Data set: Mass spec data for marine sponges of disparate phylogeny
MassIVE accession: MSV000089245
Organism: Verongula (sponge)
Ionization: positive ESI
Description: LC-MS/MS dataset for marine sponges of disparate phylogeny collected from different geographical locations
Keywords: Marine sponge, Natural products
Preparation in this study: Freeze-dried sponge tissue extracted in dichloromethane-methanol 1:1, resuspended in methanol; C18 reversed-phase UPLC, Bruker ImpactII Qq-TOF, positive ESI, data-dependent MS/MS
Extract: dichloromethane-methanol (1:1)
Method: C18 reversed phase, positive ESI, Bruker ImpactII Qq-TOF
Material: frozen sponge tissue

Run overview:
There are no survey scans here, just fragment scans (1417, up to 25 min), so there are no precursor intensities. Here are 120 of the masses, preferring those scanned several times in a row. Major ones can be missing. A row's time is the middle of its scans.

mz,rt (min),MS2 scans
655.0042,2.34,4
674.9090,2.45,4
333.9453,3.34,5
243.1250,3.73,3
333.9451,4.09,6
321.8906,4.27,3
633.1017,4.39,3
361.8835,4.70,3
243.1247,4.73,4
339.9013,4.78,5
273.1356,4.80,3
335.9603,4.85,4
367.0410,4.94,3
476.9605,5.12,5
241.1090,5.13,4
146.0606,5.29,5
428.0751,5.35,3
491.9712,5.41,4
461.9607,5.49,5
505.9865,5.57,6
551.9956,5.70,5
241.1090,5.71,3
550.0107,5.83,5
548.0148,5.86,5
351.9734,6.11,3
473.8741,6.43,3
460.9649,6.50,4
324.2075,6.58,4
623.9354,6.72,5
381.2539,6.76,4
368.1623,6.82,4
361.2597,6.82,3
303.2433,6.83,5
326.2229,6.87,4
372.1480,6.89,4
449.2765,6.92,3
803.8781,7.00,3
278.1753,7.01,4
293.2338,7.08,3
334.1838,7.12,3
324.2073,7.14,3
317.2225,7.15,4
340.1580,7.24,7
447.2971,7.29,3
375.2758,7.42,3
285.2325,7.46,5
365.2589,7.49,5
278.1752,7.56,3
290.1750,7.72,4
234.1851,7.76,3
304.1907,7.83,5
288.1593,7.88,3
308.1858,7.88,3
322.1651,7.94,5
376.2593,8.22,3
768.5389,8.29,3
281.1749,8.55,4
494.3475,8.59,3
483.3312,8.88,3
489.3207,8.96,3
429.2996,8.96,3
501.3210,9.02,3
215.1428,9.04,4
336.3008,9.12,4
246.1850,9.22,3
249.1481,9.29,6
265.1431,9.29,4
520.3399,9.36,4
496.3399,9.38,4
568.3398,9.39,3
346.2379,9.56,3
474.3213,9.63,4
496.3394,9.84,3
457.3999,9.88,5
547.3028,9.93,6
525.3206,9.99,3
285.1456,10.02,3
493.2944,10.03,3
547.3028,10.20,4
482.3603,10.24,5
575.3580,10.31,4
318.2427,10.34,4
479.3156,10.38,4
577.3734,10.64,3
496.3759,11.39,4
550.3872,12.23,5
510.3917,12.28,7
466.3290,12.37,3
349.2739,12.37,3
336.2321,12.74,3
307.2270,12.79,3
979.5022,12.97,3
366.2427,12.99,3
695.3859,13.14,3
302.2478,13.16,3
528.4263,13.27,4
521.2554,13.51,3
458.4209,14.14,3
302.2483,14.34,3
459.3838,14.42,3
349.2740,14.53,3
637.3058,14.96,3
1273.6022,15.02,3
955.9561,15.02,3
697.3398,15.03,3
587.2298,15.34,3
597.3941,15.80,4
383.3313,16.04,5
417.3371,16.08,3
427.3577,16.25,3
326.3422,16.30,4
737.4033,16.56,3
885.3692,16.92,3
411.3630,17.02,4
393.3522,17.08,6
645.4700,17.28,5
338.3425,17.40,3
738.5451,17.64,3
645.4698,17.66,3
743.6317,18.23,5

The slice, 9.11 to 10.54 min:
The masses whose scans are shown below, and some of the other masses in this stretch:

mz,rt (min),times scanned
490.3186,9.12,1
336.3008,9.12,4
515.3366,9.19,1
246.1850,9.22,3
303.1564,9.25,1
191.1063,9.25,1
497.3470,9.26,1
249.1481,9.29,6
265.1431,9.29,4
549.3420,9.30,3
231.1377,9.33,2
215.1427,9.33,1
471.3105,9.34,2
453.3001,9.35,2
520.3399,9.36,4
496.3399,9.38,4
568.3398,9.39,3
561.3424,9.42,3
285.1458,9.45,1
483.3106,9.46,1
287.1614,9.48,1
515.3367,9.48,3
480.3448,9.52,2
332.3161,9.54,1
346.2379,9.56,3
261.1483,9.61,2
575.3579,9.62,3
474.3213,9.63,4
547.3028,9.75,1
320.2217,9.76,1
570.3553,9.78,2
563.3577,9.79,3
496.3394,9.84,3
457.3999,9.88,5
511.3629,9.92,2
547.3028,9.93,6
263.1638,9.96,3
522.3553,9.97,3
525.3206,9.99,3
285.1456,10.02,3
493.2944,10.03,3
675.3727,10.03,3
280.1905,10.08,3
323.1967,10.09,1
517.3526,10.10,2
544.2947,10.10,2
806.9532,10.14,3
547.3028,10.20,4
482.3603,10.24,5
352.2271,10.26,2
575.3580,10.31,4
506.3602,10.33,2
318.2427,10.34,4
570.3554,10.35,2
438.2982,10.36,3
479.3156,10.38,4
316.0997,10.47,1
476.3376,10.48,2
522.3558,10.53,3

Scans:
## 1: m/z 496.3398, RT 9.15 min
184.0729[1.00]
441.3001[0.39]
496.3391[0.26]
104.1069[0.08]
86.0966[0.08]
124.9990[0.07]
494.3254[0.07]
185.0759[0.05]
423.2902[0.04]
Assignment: lysophosphatidylcholine; LPC 16:0; C24H50NO7P; [M+H]+.
Peak formulas, by exact mass: 496.3391 C24H51NO7P+ (precursor); 441.3001 C24H44NO4P+•; 184.0729 C5H15NO4P+; 124.9990 C2H6O4P+; 104.1069 C5H14NO+; 86.0966 C5H12N+

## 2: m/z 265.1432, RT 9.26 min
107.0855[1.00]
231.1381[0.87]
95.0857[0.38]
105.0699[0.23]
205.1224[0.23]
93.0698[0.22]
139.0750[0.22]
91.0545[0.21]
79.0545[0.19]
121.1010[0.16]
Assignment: Ion formula C15H21O4+; adduct and structure open. Estimated probability 1.00.
Peak formulas, by exact mass: 205.1224 C13H17O2+; 139.0750 C8H11O2+; 121.1010 C9H13+; 107.0855 C8H11+; 105.0699 C8H9+; 95.0857 C7H11+; 93.0698 C7H9+; 91.0545 C7H7+; 79.0545 C6H7+

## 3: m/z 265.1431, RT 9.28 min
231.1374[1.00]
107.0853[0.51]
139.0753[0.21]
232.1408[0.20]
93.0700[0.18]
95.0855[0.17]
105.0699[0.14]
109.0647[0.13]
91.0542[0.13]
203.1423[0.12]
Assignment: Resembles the [M+H]+ spectrum of parthenolide (C=C1C(=O)OC2C1CCC(C)=CCCC1(C)OC21, m/z 249.1485); the precursor differs by +O. So [M+H]+ of C15H20O4. The link is tentative.
Peak formulas, by exact mass: 203.1423 C14H19O+; 139.0753 C8H11O2+; 109.0647 C7H9O+; 107.0853 C8H11+; 105.0699 C8H9+; 95.0855 C7H11+; 93.0700 C7H9+; 91.0542 C7H7+

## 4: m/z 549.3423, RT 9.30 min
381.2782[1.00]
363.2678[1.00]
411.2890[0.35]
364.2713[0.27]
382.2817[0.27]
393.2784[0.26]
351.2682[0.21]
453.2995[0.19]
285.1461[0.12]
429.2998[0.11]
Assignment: C31H49O8+; most likely C31H48O8 as [M+H]+. No structure assigned.

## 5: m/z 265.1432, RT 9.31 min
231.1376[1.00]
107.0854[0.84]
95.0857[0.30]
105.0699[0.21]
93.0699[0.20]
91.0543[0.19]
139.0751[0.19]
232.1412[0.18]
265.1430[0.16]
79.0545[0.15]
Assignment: Ion formula C15H21O4+; adduct and structure open. Estimated probability 1.00.
Peak formulas, by exact mass: 265.1430 C15H21O4+ (precursor); 139.0751 C8H11O2+; 107.0854 C8H11+; 105.0699 C8H9+; 95.0857 C7H11+; 93.0699 C7H9+; 91.0543 C7H7+; 79.0545 C6H7+

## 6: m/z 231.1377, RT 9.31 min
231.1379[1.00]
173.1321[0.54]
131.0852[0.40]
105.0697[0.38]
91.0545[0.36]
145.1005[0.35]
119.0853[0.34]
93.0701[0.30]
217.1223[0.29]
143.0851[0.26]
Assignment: Ion formula C15H19O2+; adduct and structure open. Estimated probability 1.00.
Peak formulas, by exact mass: 231.1379 C15H19O2+ (precursor); 217.1223 C14H17O2+; 173.1321 C13H17+; 145.1005 C11H13+; 143.0851 C11H11+; 131.0852 C10H11+; 119.0853 C9H11+; 105.0697 C8H9+; 93.0701 C7H9+; 91.0545 C7H7+

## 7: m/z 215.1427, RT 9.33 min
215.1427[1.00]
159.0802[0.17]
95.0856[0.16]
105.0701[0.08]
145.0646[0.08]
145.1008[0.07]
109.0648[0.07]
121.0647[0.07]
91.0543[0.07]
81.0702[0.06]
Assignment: Ion formula C15H19O+; adduct and structure open. Estimated probability 1.00.
Peak formulas, by exact mass: 215.1427 C15H19O+ (precursor); 159.0802 C11H11O+; 145.1008 C11H13+; 145.0646 C10H9O+; 121.0647 C8H9O+; 109.0648 C7H9O+; 105.0701 C8H9+; 95.0856 C7H11+; 91.0543 C7H7+; 81.0702 C6H9+

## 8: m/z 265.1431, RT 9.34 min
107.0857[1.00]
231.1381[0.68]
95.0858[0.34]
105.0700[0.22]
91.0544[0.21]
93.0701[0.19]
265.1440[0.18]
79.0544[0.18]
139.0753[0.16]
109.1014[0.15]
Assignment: Ion formula C15H21O4+; adduct and structure open. Estimated probability 1.00.
Peak formulas, by exact mass: 265.1440 C15H21O4+ (precursor); 139.0753 C8H11O2+; 109.1014 C8H13+; 107.0857 C8H11+; 105.0700 C8H9+; 95.0858 C7H11+; 93.0701 C7H9+; 91.0544 C7H7+; 79.0544 C6H7+

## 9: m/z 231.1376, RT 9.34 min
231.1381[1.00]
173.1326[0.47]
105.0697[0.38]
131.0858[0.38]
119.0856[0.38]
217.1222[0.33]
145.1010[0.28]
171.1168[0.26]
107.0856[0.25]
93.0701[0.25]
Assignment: Ion formula C15H19O2+; adduct and structure open. Estimated probability 1.00.
Peak formulas, by exact mass: 231.1381 C15H19O2+ (precursor); 217.1222 C14H17O2+; 173.1326 C13H17+; 171.1168 C13H15+; 145.1010 C11H13+; 131.0858 C10H11+; 119.0856 C9H11+; 107.0856 C8H11+; 105.0697 C8H9+; 93.0701 C7H9+

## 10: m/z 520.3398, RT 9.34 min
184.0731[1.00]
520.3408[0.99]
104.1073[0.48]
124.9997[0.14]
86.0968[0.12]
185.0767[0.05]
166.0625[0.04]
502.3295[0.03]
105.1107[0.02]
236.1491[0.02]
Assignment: LPC 18:2, C26H50NO7P, [M+H]+; lysophosphatidylcholine by its class-specific fragments.
Peak formulas, by exact mass: 520.3408 C26H51NO7P+ (precursor); 184.0731 C5H15NO4P+; 124.9997 C2H6O4P+; 104.1073 C5H14NO+; 86.0968 C5H12N+

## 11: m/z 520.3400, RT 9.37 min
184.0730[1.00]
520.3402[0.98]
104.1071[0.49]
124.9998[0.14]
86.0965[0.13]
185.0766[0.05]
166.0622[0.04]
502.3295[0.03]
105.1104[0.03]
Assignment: Fragments are those of a lysophosphatidylcholine. Mass fits LPC 18:2, C26H50NO7P, as [M+H]+.
Peak formulas, by exact mass: 520.3402 C26H51NO7P+ (precursor); 184.0730 C5H15NO4P+; 166.0622 C5H13NO3P+; 124.9998 C2H6O4P+; 104.1071 C5H14NO+; 86.0965 C5H12N+

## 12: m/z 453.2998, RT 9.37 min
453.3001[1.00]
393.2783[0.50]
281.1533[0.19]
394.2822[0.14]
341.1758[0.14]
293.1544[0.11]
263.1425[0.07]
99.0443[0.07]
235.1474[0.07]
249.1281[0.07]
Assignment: Best ion formula, uncertain: C29H41O4+. Estimated probability 0.53.
Peak formulas, by exact mass: 453.3001 C29H41O4+ (precursor); 393.2783 C27H37O2+; 341.1758 C21H25O4+; 293.1544 C20H21O2+; 281.1533 C19H21O2+; 263.1425 C19H19O+; 249.1281 C18H17O+; 235.1474 C18H19+; 99.0443 C5H7O2+

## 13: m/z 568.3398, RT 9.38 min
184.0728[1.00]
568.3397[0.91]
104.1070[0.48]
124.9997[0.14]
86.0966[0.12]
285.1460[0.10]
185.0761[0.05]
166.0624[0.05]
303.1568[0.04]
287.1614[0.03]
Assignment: Lipid: LPC 22:6 (C30H50NO7P, [M+H]+). The chain is known only by its carbons and double bonds.
Peak formulas, by exact mass: 568.3397 C30H51NO7P+ (precursor); 303.1568 C11H28O7P+; 285.1460 C11H26O6P+; 184.0728 C5H15NO4P+; 166.0624 C5H13NO3P+; 124.9997 C2H6O4P+; 104.1070 C5H14NO+; 86.0966 C5H12N+

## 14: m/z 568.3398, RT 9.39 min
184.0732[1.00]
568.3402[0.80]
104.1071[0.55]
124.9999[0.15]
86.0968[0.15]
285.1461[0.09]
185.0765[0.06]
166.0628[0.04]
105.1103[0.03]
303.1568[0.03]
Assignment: Level 3: LPC 22:6 | C30H50NO7P | [M+H]+.
Peak formulas, by exact mass: 568.3402 C30H51NO7P+ (precursor); 285.1461 C11H26O6P+; 184.0732 C5H15NO4P+; 166.0628 C5H13NO3P+; 124.9999 C2H6O4P+; 104.1071 C5H14NO+; 86.0968 C5H12N+

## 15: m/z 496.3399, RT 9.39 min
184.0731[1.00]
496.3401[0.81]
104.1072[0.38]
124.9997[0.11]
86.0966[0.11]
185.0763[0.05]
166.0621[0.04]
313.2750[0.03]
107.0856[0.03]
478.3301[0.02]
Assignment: Lipid: LPC 16:0 (C24H50NO7P, [M+H]+).
Peak formulas, by exact mass: 496.3401 C24H51NO7P+ (precursor); 184.0731 C5H15NO4P+; 124.9997 C2H6O4P+; 104.1072 C5H14NO+; 86.0966 C5H12N+

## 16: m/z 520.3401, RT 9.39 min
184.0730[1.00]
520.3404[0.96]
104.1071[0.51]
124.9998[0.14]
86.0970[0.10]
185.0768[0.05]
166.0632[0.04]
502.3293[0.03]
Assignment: lysophosphatidylcholine; LPC 18:2; C26H50NO7P; [M+H]+.
Peak formulas, by exact mass: 520.3404 C26H51NO7P+ (precursor); 184.0730 C5H15NO4P+; 124.9998 C2H6O4P+; 104.1071 C5H14NO+; 86.0970 C5H12N+

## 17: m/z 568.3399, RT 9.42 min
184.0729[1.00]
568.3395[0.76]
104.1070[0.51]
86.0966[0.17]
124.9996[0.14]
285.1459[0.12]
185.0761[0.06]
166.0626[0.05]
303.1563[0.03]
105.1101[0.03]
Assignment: Lipid: LPC 22:6 (C30H50NO7P, [M+H]+).
Peak formulas, by exact mass: 568.3395 C30H51NO7P+ (precursor); 285.1459 C11H26O6P+; 184.0729 C5H15NO4P+; 166.0626 C5H13NO3P+; 124.9996 C2H6O4P+; 104.1070 C5H14NO+; 86.0966 C5H12N+

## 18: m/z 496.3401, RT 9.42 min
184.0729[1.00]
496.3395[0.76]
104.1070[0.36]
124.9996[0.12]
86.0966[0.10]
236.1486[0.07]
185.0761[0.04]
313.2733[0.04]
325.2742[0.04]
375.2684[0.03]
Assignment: LPC 16:0, C24H50NO7P, [M+H]+; lysophosphatidylcholine by its class-specific fragments. The spectrum gives chain length, not branching or attachment site.
Peak formulas, by exact mass: 496.3395 C24H51NO7P+ (precursor); 184.0729 C5H15NO4P+; 124.9996 C2H6O4P+; 104.1070 C5H14NO+; 86.0966 C5H12N+

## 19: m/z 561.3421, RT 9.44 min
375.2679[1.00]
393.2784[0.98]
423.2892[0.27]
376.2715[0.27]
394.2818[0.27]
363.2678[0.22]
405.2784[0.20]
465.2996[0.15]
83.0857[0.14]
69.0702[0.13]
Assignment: C32H49O8+; most likely C32H48O8 as [M+H]+. No structure assigned. Estimated probability 0.85.
Peak formulas, by exact mass: 465.2996 C30H41O4+; 423.2892 C28H39O3+; 393.2784 C27H37O2+; 363.2678 C26H35O+; 83.0857 C6H11+; 69.0702 C5H9+

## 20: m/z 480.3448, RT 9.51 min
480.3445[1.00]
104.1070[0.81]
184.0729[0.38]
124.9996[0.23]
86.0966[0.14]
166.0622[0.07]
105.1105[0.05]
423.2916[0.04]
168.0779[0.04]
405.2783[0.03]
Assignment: Ion formula C24H51NO6P+; adduct and structure open. Estimated probability 1.00.
Peak formulas, by exact mass: 480.3445 C24H51NO6P+ (precursor); 184.0729 C5H15NO4P+; 168.0779 C5H15NO3P+; 166.0622 C5H13NO3P+; 124.9996 C2H6O4P+; 104.1070 C5H14NO+; 86.0966 C5H12N+

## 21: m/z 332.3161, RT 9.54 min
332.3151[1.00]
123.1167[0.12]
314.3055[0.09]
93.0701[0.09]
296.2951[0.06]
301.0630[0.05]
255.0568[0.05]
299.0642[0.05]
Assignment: Ion formula C19H42NO3+; adduct and structure open. Estimated probability 0.95.
Peak formulas, by exact mass: 332.3151 C19H42NO3+ (precursor); 314.3055 C19H40NO2+; 296.2951 C19H38NO+; 123.1167 C9H15+; 93.0701 C7H9+

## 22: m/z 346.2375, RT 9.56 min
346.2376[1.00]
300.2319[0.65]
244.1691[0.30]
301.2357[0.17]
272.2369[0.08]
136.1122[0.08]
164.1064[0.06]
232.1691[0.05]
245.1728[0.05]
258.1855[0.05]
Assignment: C21H32NO3+; most likely C21H31NO3 as [M+H]+. No structure assigned. Estimated probability 0.94.
Peak formulas, by exact mass: 346.2376 C21H32NO3+ (precursor); 300.2319 C20H30NO+; 272.2369 C19H30N+; 258.1855 C17H24NO+; 244.1691 C16H22NO+; 232.1691 C15H22NO+; 164.1064 C10H14NO+; 136.1122 C9H14N+

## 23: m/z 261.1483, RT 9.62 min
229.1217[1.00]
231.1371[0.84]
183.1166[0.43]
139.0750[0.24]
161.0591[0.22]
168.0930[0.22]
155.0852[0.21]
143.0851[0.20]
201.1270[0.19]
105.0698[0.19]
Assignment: C16H21O3+; most likely C16H20O3 as [M+H]+. No structure assigned. Estimated probability 0.78.
Peak formulas, by exact mass: 231.1371 C15H19O2+; 229.1217 C15H17O2+; 201.1270 C14H17O+; 183.1166 C14H15+; 168.0930 C13H12+•; 161.0591 C10H9O2+; 155.0852 C12H11+; 143.0851 C11H11+; 139.0750 C8H11O2+; 105.0698 C8H9+

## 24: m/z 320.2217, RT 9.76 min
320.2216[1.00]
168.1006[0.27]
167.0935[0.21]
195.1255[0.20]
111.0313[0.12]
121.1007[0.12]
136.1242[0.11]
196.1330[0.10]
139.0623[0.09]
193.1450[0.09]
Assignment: Small ions: 121.1007 C9H13+. No formula scored well. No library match.

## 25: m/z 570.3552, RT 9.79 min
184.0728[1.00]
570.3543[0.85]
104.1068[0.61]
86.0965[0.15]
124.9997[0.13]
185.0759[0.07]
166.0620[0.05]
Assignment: Level 3: LPC 22:5 | C30H52NO7P | [M+H]+.
Peak formulas, by exact mass: 570.3543 C30H53NO7P+ (precursor); 184.0728 C5H15NO4P+; 166.0620 C5H13NO3P+; 124.9997 C2H6O4P+; 104.1068 C5H14NO+; 86.0965 C5H12N+

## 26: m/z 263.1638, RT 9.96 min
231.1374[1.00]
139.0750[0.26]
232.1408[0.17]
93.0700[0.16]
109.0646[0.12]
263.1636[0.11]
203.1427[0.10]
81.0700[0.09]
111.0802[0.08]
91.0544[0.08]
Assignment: Ion formula C16H23O3+; adduct and structure open. Estimated probability 1.00.
Peak formulas, by exact mass: 263.1636 C16H23O3+ (precursor); 231.1374 C15H19O2+; 203.1427 C14H19O+; 139.0750 C8H11O2+; 111.0802 C7H11O+; 109.0646 C7H9O+; 93.0700 C7H9+; 91.0544 C7H7+; 81.0700 C6H9+

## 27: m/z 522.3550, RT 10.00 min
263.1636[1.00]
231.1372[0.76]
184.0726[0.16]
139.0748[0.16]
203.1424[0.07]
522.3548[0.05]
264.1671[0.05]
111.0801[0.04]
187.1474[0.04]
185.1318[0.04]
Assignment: Ion formula C26H53NO7P+; adduct and structure open. Estimated probability 0.95.
Peak formulas, by exact mass: 522.3548 C26H53NO7P+ (precursor); 263.1636 C16H23O3+; 231.1372 C15H19O2+; 203.1424 C14H19O+; 187.1474 C14H19+; 185.1318 C14H17+; 184.0726 C5H15NO4P+; 139.0748 C8H11O2+; 111.0801 C7H11O+

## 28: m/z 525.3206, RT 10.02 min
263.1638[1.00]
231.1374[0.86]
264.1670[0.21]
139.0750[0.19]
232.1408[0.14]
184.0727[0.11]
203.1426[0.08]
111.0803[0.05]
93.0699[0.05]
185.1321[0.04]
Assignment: Ion formula C32H45O6+; adduct and structure open. Estimated probability 0.97.
Peak formulas, by exact mass: 263.1638 C16H23O3+; 231.1374 C15H19O2+; 203.1426 C14H19O+; 185.1321 C14H17+; 139.0750 C8H11O2+; 111.0803 C7H11O+; 93.0699 C7H9+

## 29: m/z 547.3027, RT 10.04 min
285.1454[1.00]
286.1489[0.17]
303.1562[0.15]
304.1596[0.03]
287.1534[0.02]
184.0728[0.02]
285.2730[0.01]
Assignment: Ion formula C32H44NaO6+; adduct and structure open. Estimated probability 0.96.
Peak formulas, by exact mass: 303.1562 C16H24NaO4+; 285.1454 C16H22NaO3+

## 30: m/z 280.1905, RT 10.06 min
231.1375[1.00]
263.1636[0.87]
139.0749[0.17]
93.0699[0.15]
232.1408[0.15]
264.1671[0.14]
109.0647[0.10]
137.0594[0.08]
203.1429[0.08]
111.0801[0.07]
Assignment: Ion formula C16H26NO3+; adduct and structure open. Estimated probability 1.00.
Peak formulas, by exact mass: 263.1636 C16H23O3+; 231.1375 C15H19O2+; 203.1429 C14H19O+; 139.0749 C8H11O2+; 137.0594 C8H9O2+; 111.0801 C7H11O+; 109.0647 C7H9O+; 93.0699 C7H9+

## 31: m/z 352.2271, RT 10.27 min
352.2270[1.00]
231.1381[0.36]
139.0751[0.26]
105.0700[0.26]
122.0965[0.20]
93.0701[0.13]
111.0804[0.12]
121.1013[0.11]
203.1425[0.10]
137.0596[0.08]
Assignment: C23H30NO2+; most likely C23H29NO2 as [M+H]+. No structure assigned. Estimated probability 0.92.
Peak formulas, by exact mass: 352.2270 C23H30NO2+ (precursor); 231.1381 C15H19O2+; 203.1425 C14H19O+; 139.0751 C8H11O2+; 137.0596 C8H9O2+; 122.0965 C8H12N+; 121.1013 C9H13+; 111.0804 C7H11O+; 105.0700 C8H9+; 93.0701 C7H9+

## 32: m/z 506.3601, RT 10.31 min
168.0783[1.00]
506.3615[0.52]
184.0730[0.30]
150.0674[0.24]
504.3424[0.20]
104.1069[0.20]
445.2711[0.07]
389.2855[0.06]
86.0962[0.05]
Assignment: Ion formula C26H53NO6P+; adduct and structure open. Estimated probability 0.99.
Peak formulas, by exact mass: 506.3615 C26H53NO6P+ (precursor); 184.0730 C5H15NO4P+; 168.0783 C5H15NO3P+; 104.1069 C5H14NO+; 86.0962 C5H12N+

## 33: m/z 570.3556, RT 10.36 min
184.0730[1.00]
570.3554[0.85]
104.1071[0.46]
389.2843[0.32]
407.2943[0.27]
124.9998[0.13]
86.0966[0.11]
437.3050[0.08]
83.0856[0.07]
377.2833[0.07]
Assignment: Lipid: LPC 22:5 (C30H52NO7P, [M+H]+).
Peak formulas, by exact mass: 570.3554 C30H53NO7P+ (precursor); 437.3050 C29H41O3+; 407.2943 C28H39O2+; 389.2843 C28H37O+; 377.2833 C27H37O+; 184.0730 C5H15NO4P+; 124.9998 C2H6O4P+; 104.1071 C5H14NO+; 86.0966 C5H12N+; 83.0856 C6H11+

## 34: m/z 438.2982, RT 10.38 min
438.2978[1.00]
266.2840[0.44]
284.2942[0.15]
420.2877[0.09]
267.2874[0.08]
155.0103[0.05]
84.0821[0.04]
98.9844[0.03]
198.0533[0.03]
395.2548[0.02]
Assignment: C21H44NO6P, seen as [M+H]+: LPE O-16:1. The chain is known only by its carbons and double bonds.
Peak formulas, by exact mass: 438.2978 C21H45NO6P+ (precursor); 420.2877 C21H43NO5P+; 284.2942 C18H38NO+; 266.2840 C18H36N+; 198.0533 C5H13NO5P+; 155.0103 C3H8O5P+; 98.9844 H4O4P+

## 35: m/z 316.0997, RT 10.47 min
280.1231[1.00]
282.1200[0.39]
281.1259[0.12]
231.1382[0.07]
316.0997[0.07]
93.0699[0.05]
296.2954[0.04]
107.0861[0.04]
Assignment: Neutral losses: HCl to 280.1231. Small ions: 93.0699 C7H9+. No formula scored well. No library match.

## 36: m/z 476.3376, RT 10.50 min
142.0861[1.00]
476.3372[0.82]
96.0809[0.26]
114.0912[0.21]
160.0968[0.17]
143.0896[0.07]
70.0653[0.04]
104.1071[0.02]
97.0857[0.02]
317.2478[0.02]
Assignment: Best ion formula, uncertain: C28H46NO5+. This scan alone may not settle the call. Estimated probability 0.87.
Peak formulas, by exact mass: 476.3372 C28H46NO5+ (precursor); 160.0968 C7H14NO3+; 142.0861 C7H12NO2+; 114.0912 C6H12NO+; 96.0809 C6H10N+

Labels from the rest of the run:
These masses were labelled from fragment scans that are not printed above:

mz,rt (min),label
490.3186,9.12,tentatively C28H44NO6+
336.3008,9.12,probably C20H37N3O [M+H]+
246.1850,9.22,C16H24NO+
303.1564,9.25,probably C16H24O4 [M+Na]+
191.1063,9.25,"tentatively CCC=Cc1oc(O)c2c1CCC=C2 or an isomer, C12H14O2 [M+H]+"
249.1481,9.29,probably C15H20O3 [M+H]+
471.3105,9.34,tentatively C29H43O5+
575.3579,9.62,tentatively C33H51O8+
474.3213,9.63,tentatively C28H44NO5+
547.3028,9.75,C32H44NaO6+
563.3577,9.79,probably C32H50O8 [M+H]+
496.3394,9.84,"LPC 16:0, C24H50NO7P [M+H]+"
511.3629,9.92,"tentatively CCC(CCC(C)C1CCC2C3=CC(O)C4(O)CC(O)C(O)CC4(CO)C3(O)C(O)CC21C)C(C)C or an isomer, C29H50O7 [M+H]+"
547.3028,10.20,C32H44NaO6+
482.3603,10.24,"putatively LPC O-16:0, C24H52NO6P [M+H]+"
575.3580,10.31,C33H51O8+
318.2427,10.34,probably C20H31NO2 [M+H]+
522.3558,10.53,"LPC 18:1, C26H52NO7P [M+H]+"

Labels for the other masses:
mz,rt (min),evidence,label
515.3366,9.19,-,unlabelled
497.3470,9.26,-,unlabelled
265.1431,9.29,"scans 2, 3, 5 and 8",probably C15H20O4 [M+H]+
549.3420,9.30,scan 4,probably C31H48O8 [M+H]+
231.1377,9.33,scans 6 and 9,C15H19O2+
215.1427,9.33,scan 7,C15H19O+
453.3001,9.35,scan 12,tentatively C29H41O4+
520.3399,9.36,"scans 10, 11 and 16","LPC 18:2, C26H50NO7P [M+H]+"
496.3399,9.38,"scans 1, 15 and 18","LPC 16:0, C24H50NO7P [M+H]+"
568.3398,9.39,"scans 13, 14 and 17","LPC 22:6, C30H50NO7P [M+H]+"
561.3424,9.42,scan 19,probably C32H48O8 [M+H]+
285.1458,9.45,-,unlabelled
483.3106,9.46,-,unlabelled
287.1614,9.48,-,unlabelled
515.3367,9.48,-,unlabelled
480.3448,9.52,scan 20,C24H51NO6P+
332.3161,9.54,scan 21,C19H42NO3+
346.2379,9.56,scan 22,probably C21H31NO3 [M+H]+
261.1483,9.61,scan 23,probably C16H20O3 [M+H]+
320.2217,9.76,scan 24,unlabelled
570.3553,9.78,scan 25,"LPC 22:5, C30H52NO7P [M+H]+"
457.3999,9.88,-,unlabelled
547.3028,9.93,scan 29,C32H44NaO6+
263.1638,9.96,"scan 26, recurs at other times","C16H23O3+ (perhaps background, or a peak's tail)"
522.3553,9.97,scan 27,C26H53NO7P+
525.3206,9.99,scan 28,C32H45O6+
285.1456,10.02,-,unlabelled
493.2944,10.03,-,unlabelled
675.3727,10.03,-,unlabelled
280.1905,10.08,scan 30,C16H26NO3+
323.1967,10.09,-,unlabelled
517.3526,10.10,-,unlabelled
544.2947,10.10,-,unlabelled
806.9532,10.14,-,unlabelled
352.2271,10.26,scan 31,probably C23H29NO2 [M+H]+
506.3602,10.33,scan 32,C26H53NO6P+
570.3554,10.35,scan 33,"LPC 22:5, C30H52NO7P [M+H]+"
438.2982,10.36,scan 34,"putatively LPE O-16:1, C21H44NO6P [M+H]+"
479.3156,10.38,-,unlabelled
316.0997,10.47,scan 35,unlabelled
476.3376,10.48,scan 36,tentatively C28H46NO5+